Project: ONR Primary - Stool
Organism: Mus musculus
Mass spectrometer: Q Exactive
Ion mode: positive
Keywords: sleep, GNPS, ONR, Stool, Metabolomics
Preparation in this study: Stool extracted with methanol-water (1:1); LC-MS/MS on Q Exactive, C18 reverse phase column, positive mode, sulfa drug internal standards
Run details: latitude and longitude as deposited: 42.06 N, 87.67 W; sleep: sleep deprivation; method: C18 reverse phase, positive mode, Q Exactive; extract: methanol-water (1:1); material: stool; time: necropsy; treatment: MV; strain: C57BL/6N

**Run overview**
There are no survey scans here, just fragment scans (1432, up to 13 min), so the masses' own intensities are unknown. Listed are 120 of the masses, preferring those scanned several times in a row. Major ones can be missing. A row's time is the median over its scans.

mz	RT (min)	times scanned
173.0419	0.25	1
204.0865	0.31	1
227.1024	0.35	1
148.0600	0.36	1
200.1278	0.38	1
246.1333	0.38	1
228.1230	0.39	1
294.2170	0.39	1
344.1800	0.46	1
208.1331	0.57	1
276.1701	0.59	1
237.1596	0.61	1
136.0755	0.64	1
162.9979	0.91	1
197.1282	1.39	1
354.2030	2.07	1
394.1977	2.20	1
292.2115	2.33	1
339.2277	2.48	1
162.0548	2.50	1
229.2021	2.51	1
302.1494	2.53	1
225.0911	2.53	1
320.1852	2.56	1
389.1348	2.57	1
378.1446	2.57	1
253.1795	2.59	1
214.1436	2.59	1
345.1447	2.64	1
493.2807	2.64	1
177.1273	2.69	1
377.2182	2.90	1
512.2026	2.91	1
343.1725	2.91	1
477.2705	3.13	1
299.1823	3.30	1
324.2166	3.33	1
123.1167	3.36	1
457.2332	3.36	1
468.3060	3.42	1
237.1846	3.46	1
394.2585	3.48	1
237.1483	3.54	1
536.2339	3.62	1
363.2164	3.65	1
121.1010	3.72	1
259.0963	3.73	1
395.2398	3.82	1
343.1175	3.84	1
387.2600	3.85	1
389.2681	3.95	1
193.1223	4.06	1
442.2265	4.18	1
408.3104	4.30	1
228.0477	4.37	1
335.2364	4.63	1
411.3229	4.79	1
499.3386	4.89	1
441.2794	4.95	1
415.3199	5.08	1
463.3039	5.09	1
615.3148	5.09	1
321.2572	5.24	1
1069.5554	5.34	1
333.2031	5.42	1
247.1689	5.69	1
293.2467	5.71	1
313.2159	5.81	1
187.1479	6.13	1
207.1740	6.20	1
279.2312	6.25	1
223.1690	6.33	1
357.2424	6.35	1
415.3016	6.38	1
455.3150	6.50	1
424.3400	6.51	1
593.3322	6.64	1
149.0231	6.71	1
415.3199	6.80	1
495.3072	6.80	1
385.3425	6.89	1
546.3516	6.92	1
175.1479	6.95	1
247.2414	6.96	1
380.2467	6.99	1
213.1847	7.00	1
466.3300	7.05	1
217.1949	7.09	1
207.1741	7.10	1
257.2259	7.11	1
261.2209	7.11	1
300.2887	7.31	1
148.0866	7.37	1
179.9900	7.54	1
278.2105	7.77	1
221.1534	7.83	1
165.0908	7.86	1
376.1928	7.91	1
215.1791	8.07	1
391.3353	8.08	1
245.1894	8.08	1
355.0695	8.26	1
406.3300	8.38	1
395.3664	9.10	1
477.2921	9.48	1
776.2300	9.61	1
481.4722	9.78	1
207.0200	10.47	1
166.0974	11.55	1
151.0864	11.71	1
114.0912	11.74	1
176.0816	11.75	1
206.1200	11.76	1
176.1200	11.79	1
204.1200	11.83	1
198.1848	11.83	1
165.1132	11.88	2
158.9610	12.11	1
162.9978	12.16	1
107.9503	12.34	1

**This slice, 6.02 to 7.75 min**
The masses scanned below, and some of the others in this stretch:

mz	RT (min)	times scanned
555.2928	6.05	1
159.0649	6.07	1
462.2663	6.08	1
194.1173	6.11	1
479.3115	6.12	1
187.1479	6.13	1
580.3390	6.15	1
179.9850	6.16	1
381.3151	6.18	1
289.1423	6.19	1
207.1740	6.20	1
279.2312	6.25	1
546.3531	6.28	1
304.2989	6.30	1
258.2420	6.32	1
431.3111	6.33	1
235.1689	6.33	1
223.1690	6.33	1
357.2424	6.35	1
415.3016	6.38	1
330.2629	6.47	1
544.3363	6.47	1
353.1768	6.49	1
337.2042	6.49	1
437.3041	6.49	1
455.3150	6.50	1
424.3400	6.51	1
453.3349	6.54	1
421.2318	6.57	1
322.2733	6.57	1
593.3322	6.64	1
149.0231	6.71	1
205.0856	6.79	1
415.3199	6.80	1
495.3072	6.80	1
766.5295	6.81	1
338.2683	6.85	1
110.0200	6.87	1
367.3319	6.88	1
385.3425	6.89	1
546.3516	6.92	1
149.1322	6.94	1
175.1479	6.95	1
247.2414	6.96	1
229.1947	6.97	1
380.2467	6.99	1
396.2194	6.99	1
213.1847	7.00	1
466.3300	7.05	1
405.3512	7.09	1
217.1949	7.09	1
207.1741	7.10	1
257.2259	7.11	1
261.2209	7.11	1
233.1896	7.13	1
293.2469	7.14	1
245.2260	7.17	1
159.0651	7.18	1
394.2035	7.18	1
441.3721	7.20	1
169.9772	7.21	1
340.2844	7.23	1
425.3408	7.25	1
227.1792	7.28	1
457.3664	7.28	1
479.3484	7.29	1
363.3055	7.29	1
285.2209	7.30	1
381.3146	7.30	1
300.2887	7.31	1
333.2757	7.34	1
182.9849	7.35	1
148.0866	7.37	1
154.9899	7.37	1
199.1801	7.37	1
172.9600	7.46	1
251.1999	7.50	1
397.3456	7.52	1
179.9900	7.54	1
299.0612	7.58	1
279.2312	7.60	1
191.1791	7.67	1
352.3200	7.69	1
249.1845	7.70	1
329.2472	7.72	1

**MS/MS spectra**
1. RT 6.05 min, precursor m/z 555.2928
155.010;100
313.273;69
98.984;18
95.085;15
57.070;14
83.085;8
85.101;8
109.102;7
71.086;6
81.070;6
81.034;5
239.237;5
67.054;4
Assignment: Probably LPI 16:0, C25H49O12P, as [M+H-H2O]+.
Peak formulas, by exact mass:
313.273: C19H37O3+
239.237: C16H31O+
155.010: C3H8O5P+
109.102: C8H13+
98.984: H4O4P+
95.085: C7H11+
85.101: C6H13+
83.085: C6H11+
81.070: C6H9+
81.034: C5H5O+
71.086: C5H11+
67.054: C5H7+
57.070: C4H9+

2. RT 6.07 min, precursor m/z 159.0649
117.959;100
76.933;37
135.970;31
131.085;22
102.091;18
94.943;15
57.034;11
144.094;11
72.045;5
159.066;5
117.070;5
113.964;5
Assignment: Likely inorganic or metal-containing ion. This scan alone may not settle the call.

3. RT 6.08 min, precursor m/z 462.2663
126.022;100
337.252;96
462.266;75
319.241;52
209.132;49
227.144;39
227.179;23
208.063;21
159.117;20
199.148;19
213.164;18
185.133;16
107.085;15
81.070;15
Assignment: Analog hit: Taurocholic acid | CC(CCC(=O)NCCS(=O)(=O)O)C1CCC2C3C(O)CC4CC(O)CCC4(C)C3CC(O)C12C | [M+H-2H2O]+ | delta -18.0106 | -H2O. That gives C26H40NO4S+. The link is tentative.
Peak formulas, by exact mass:
462.266: precursor
337.252: C24H33O+
319.241: C24H31+
227.179: C17H23+
227.144: C16H19O+
213.164: C16H21+
209.132: C16H17+
208.063: C7H14NO4S+
199.148: C15H19+
185.133: C14H17+
159.117: C12H15+
126.022: C2H8NO3S+
107.085: C8H11+
81.070: C6H9+

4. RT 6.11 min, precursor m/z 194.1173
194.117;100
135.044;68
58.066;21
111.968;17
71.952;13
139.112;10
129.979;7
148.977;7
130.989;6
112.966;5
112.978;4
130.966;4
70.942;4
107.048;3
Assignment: C11H16NO2+; most likely C11H16NO2 as [M]+. No structure assigned.
Peak formulas, by exact mass:
194.117: precursor
139.112: C9H15O+ loss of C2HNO
135.044: C8H7O2+ loss of C3H9N
107.048: C7H7O+ loss of C4H9NO
58.066: C3H8N+
Structure candidates for C11H16NO2 [M]+, most likely first:
(4-carboxyphenyl)methyl-trimethylazanium, C[N+](C)(C)Cc1ccc(C(=O)O)cc1 (0.48)
(3-carboxyphenyl)methyl-trimethylazanium, C[N+](C)(C)Cc1cccc(C(=O)O)c1 (0.03)
other (0.49)

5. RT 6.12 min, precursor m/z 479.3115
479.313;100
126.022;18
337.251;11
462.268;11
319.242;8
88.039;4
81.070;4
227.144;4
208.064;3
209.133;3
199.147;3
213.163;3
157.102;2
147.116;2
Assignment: Tentative composition C24H48O7P+. This ion alone may not settle the call.

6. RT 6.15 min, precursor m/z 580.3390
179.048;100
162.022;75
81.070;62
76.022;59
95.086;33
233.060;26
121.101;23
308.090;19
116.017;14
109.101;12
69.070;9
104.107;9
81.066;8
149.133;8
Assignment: C30H50N3O6S+; most likely C30H49N3O6S as [M+H]+. No structure assigned.
Peak formulas, by exact mass:
308.090: C10H18N3O6S+
162.022: C5H8NO3S+
149.133: C11H17+
121.101: C9H13+
116.017: C4H6NOS+
109.101: C8H13+
104.107: C5H14NO+
95.086: C7H11+
81.070: C6H9+
76.022: C2H6NS+
69.070: C5H9+
Structure candidates for C30H49N3O6S [M+H]+, most likely first:
CC(C)=CCCC(C)=CCCC(C)=CCCC(C)=CCSCC(NC(=O)CCC(N)C(=O)O)C(=O)NCC(=O)O (0.52)
CC(C)=CCCC(C)=CCCC(C)=CCCC(C)=CCNC(CCC(=O)NC(CS)C(=O)NCC(=O)O)C(=O)O (0.08)
other (0.40)

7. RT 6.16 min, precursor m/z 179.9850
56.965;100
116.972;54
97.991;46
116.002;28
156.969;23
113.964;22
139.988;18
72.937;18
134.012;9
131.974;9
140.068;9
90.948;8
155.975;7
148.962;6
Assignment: Likely inorganic or metal-containing ion.

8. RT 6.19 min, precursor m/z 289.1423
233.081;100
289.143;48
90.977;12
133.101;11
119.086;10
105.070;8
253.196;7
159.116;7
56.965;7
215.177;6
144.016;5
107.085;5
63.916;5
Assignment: Tentative composition C17H21O4+.
Peak formulas, by exact mass:
289.143: precursor
233.081: C13H13O4+ loss of C4H8
159.116: C12H15+
133.101: C10H13+
119.086: C9H11+
107.085: C8H11+
105.070: C8H9+

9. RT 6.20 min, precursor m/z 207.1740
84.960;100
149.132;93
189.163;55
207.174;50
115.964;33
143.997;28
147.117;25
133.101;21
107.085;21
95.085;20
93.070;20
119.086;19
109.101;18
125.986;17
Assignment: The ion is C14H23O+.
Peak formulas, by exact mass:
207.174: precursor
189.163: C14H21+ loss of H2O
149.132: C11H17+ loss of C3H6O
147.117: C11H15+ loss of C3H8O
133.101: C10H13+ loss of C4H10O
119.086: C9H11+ loss of C5H12O
109.101: C8H13+ loss of C6H10O
107.085: C8H11+
95.085: C7H11+
93.070: C7H9+

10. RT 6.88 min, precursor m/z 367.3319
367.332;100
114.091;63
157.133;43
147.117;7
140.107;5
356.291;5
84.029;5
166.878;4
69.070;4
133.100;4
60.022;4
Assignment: The ion is C22H43N2O2+. This ion alone may not settle the call.
Peak formulas, by exact mass:
367.332: precursor
157.133: C8H17N2O+
147.117: C11H15+
140.107: C8H14NO+
133.100: C10H13+
114.091: C6H12NO+
69.070: C5H9+

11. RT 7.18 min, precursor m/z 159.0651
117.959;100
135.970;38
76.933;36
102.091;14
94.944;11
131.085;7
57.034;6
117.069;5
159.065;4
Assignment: Likely inorganic or metal-containing ion. This scan alone may not settle the call.

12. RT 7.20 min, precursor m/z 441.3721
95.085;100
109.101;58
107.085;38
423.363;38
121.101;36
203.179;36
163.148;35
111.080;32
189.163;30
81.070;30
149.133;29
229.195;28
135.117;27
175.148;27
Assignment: The ion is C30H49O2+. Class: Prenol lipids.
Peak formulas, by exact mass:
423.363: C30H47O+ loss of H2O
229.195: C17H25+
203.179: C15H23+
189.163: C14H21+
175.148: C13H19+
163.148: C12H19+
149.133: C11H17+
135.117: C10H15+
121.101: C9H13+
111.080: C7H11O+
109.101: C8H13+
107.085: C8H11+
95.085: C7H11+
81.070: C6H9+

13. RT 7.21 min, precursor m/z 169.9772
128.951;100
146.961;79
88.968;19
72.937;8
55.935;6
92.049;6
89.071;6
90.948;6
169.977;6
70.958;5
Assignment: Likely inorganic or metal-containing ion.

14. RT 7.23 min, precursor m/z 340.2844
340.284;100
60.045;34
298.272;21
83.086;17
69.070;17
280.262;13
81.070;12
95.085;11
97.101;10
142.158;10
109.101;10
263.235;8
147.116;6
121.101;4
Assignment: C20H38NO3+; most likely C20H37NO3 as [M+H]+. No structure assigned.
Peak formulas, by exact mass:
340.284: precursor
298.272: C18H36NO2+ loss of C2H2O
280.262: C18H34NO+ loss of C2H4O2
147.116: C11H15+
142.158: C9H20N+
121.101: C9H13+
109.101: C8H13+
97.101: C7H13+
95.085: C7H11+
83.086: C6H11+
81.070: C6H9+
69.070: C5H9+
60.045: C2H6NO+

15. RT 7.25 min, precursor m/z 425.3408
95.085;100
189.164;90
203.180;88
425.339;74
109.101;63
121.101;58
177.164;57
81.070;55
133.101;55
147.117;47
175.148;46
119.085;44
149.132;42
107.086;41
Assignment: The ion is C29H45O2+.
Peak formulas, by exact mass:
425.339: precursor
203.180: C15H23+
189.164: C14H21+
177.164: C13H21+
175.148: C13H19+
149.132: C11H17+
147.117: C11H15+
133.101: C10H13+
121.101: C9H13+
119.085: C9H11+
109.101: C8H13+
107.086: C8H11+
95.085: C7H11+
81.070: C6H9+

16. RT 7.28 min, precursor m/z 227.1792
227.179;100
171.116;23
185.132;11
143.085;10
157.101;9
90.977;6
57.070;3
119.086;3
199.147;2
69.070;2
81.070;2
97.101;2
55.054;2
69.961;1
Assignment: The ion is C17H23+.
Peak formulas, by exact mass:
227.179: precursor
199.147: C15H19+ loss of C2H4
185.132: C14H17+ loss of C3H6
171.116: C13H15+ loss of C4H8
157.101: C12H13+ loss of C5H10
143.085: C11H11+ loss of C6H12
119.086: C9H11+
97.101: C7H13+
81.070: C6H9+
69.070: C5H9+
57.070: C4H9+
55.054: C4H7+

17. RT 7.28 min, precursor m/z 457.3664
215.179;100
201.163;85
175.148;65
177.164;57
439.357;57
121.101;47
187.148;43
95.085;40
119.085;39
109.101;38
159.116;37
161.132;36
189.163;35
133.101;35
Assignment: C30H49O3+; most likely C30H48O3 as [M+H]+. No structure assigned. Class: Prenol lipids.
Peak formulas, by exact mass:
439.357: C30H47O2+ loss of H2O
215.179: C16H23+
201.163: C15H21+
189.163: C14H21+
187.148: C14H19+
177.164: C13H21+
175.148: C13H19+
161.132: C12H17+
159.116: C12H15+
133.101: C10H13+
121.101: C9H13+
119.085: C9H11+
109.101: C8H13+
95.085: C7H11+

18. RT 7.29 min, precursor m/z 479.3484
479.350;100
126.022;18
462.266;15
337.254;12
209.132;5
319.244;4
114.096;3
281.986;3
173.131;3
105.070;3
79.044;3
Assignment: Appears at about the same time as scan 17, and the two masses fit one molecule, C30H48O3, as [M+H]+ there and [M+Na]+ here. The ion is then C30H48NaO3+.

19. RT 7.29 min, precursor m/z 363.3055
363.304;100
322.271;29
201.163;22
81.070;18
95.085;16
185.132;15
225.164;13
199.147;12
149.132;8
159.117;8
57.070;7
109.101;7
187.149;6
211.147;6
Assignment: Tentative composition C27H39+. This scan alone may not settle the call.
Peak formulas, by exact mass:
363.304: precursor
225.164: C17H21+
211.147: C16H19+
201.163: C15H21+
199.147: C15H19+
187.149: C14H19+
185.132: C14H17+
159.117: C12H15+
149.132: C11H17+
109.101: C8H13+
95.085: C7H11+
81.070: C6H9+
57.070: C4H9+

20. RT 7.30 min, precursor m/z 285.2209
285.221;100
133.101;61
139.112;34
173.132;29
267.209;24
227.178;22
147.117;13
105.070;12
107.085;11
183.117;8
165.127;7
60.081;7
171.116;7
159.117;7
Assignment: The ion is C20H29O+.
Peak formulas, by exact mass:
285.221: precursor
183.117: C14H15+
173.132: C13H17+
171.116: C13H15+
165.127: C11H17O+
159.117: C12H15+
147.117: C11H15+
139.112: C9H15O+
133.101: C10H13+
107.085: C8H11+
105.070: C8H9+

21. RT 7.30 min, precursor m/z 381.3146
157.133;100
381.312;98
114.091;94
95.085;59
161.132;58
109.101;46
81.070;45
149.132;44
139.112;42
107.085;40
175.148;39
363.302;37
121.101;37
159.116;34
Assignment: By mass alone: 161.132 C12H17+, 159.116 C12H15+, 157.133 C8H17N2O+, 149.132 C11H17+, 139.112 C9H15O+, 121.101 C9H13+, 114.091 C6H12NO+, 109.101 C8H13+, 107.085 C8H11+, 95.085 C7H11+, 81.070 C6H9+.

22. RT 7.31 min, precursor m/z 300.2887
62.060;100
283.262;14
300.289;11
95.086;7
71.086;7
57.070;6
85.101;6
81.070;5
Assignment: C18H37NO2, seen as [M+H]+. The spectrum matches Palmitoylethanolamide, C(CCCC)CCCCCCCCCCC(=O)NCCO (MSI level 2). Branching and double-bond position are not determined by this spectrum. (Organic acids and derivatives / Carboximidic acids and derivatives).
Peak formulas, by exact mass:
300.289: precursor
283.262: C18H35O2+ loss of NH3
95.086: C7H11+
85.101: C6H13+
81.070: C6H9+
71.086: C5H11+
62.060: C2H8NO+
57.070: C4H9+

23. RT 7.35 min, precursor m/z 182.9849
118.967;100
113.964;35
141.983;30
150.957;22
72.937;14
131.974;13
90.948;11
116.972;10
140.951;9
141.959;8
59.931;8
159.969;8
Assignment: Likely inorganic or metal-containing ion.

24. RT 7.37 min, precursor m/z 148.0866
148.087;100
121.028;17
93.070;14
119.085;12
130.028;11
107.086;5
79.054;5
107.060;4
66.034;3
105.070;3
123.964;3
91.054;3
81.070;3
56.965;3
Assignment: Tentative composition C8H10N3+.

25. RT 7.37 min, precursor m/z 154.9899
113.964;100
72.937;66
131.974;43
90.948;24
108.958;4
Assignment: Likely inorganic or metal-containing ion.

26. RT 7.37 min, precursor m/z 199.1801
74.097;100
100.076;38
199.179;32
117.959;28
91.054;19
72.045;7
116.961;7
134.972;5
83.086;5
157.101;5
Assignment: C11H23N2O+; most likely C11H22N2O as [M+H]+. No structure assigned. Class: Organic carbonic acids and derivatives.
Peak formulas, by exact mass:
199.179: precursor
100.076: C5H10NO+ loss of C6H13N
91.054: C7H7+
83.086: C6H11+
74.097: C4H12N+
72.045: C3H6NO+
Structure candidates for C11H22N2O [M+H]+, most likely first:
3-cyclohexyl-1,1-diethylurea, CCN(CC)C(=O)NC1CCCCC1 (0.20)
other (0.80)

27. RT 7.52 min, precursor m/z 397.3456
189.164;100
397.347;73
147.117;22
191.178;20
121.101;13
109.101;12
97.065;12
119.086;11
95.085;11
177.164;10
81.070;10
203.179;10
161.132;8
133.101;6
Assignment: The ion is C28H45O+.
Peak formulas, by exact mass:
397.347: precursor
203.179: C15H23+
189.164: C14H21+
177.164: C13H21+
161.132: C12H17+
147.117: C11H15+
133.101: C10H13+
121.101: C9H13+
119.086: C9H11+
109.101: C8H13+
97.065: C6H9O+
95.085: C7H11+
81.070: C6H9+

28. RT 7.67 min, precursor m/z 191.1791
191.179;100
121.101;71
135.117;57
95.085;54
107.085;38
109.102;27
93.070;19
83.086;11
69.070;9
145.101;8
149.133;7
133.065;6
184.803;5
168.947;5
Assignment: The ion is C14H23+.
Peak formulas, by exact mass:
191.179: precursor
149.133: C11H17+ loss of C3H6
135.117: C10H15+ loss of C4H8
121.101: C9H13+ loss of C5H10
109.102: C8H13+ loss of C6H10
107.085: C8H11+ loss of C6H12
95.085: C7H11+ loss of C7H12
93.070: C7H9+ loss of C7H14
83.086: C6H11+
69.070: C5H9+

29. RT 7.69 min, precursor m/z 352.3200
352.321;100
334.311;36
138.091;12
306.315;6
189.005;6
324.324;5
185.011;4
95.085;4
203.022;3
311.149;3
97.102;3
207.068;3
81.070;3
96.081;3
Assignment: The ion is C22H42NO2+.
Peak formulas, by exact mass:
352.321: precursor
334.311: C22H40NO+ loss of H2O
306.315: C21H40N+ loss of CH2O2
138.091: C8H12NO+
97.102: C7H13+
96.081: C6H10N+
95.085: C7H11+
81.070: C6H9+

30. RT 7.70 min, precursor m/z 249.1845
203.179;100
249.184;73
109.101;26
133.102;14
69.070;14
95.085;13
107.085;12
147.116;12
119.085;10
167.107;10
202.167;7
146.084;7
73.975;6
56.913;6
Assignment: C16H25O2+; most likely C16H24O2 as [M+H]+. No structure assigned.
Peak formulas, by exact mass:
249.184: precursor
203.179: C15H23+ loss of CH2O2
167.107: C10H15O2+ loss of C6H10
147.116: C11H15+
133.102: C10H13+
119.085: C9H11+
109.101: C8H13+
107.085: C8H11+
95.085: C7H11+
69.070: C5H9+
Structure candidates for C16H24O2 [M+H]+, most likely first:
CC1(C)CCCC2(C)C3CCOC(=O)C3=CCC12 (0.06)
CC1=CCC2C(C)(C)CCCC23C(=O)OCCC13 (0.04)
CC(C)C1CCC2(C)C(C)CC=C3C(=O)OC1C32 (0.03)
other (0.87)

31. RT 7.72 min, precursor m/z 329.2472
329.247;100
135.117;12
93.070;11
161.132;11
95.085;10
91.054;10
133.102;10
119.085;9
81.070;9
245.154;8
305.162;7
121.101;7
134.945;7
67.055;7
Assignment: The ion is C22H33O2+.
Peak formulas, by exact mass:
329.247: precursor
245.154: C16H21O2+ loss of C6H12
161.132: C12H17+
135.117: C10H15+
133.102: C10H13+
121.101: C9H13+
119.085: C9H11+
95.085: C7H11+
93.070: C7H9+
91.054: C7H7+
81.070: C6H9+
67.055: C5H7+

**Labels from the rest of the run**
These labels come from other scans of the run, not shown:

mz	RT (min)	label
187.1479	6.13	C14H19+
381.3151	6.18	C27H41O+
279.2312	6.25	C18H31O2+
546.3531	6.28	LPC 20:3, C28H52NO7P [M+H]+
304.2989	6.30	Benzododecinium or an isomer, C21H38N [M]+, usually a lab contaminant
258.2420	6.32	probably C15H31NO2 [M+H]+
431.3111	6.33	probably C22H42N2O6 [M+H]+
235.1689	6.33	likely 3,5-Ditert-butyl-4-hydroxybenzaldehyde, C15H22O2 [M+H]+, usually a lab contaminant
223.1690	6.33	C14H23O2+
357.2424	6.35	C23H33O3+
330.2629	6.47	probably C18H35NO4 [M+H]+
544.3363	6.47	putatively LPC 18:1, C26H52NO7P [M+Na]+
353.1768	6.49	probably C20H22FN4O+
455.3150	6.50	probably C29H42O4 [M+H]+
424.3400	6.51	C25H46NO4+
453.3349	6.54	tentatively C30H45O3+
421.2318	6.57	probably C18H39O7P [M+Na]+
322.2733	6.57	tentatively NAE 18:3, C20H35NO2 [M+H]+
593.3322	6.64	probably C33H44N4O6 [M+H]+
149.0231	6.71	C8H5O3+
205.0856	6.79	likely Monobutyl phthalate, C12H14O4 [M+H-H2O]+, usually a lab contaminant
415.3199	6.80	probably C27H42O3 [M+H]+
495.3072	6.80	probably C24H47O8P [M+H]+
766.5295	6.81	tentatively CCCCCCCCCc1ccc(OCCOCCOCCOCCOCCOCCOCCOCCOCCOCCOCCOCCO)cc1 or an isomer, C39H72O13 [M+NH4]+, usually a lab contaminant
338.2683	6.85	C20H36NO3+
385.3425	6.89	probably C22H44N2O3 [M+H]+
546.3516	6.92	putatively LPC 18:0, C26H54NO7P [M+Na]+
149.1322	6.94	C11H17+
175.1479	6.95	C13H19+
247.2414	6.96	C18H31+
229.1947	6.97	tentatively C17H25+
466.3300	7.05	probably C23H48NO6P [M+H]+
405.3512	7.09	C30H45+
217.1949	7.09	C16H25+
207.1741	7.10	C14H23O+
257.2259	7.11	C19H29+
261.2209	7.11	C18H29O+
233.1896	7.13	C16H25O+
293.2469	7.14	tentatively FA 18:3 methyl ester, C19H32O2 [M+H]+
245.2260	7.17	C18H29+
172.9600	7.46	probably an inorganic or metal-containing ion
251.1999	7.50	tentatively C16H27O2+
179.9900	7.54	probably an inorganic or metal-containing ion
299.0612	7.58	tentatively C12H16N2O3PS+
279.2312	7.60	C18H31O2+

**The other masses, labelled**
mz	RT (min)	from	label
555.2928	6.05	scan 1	likely LPI 16:0, C25H49O12P [M+H-H2O]+
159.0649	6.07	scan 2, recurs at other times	probably an inorganic or metal-containing ion (perhaps background, or a peak's tail)
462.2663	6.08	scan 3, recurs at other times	C26H40NO4S+ (perhaps background, or a peak's tail)
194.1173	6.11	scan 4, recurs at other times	probably C11H16NO2 [M]+ (perhaps background, or a peak's tail)
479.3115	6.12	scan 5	tentatively C24H48O7P+
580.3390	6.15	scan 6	probably C30H49N3O6S [M+H]+
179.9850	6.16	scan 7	probably an inorganic or metal-containing ion
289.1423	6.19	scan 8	tentatively C17H21O4+
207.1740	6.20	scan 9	C14H23O+
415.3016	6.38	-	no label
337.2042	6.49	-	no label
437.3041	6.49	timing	probably [M+H-H2O]+ of the molecule that gives 455.3150 (C29H42O4)
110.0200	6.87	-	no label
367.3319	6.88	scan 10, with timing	probably [M+H-H2O]+ of the molecule that gives 385.3425 (C22H44N2O3)
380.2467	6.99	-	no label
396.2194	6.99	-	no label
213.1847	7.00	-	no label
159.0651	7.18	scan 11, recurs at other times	probably an inorganic or metal-containing ion (perhaps background, or a peak's tail)
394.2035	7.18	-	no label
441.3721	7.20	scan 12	C30H49O2+
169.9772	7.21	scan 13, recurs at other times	probably an inorganic or metal-containing ion (perhaps background, or a peak's tail)
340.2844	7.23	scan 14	probably C20H37NO3 [M+H]+
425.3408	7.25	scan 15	C29H45O2+
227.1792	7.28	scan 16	C17H23+
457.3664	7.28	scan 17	probably C30H48O3 [M+H]+
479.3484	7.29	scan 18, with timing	probably [M+Na]+ of the molecule that gives 457.3664 (C30H48O3)
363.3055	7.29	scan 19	tentatively C27H39+
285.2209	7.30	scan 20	C20H29O+
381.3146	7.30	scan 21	no label
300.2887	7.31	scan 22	putatively Palmitoylethanolamide or an isomer, C18H37NO2 [M+H]+
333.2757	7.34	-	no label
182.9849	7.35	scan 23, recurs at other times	probably an inorganic or metal-containing ion (perhaps background, or a peak's tail)
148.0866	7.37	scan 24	tentatively C8H10N3+
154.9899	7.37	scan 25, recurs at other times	probably an inorganic or metal-containing ion (perhaps background, or a peak's tail)
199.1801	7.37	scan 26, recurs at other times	probably C11H22N2O [M+H]+ (perhaps background, or a peak's tail)
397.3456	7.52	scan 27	C28H45O+
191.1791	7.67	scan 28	C14H23+
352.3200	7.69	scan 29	C22H42NO2+
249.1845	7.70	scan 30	probably C16H24O2 [M+H]+
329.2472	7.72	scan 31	C22H33O2+

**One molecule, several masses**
- At 6.50 min, 2 masses probably come from one molecule, C29H42O4: 455.3150 [M+H]+ and 437.3041 [M+H-H2O]+.
- At 6.89 min, 2 masses probably come from one molecule, C22H44N2O3: 385.3425 [M+H]+ and 367.3319 [M+H-H2O]+.
- At 7.28 min, 2 masses probably come from one molecule, C30H48O3: 457.3664 [M+H]+ and 479.3484 [M+Na]+.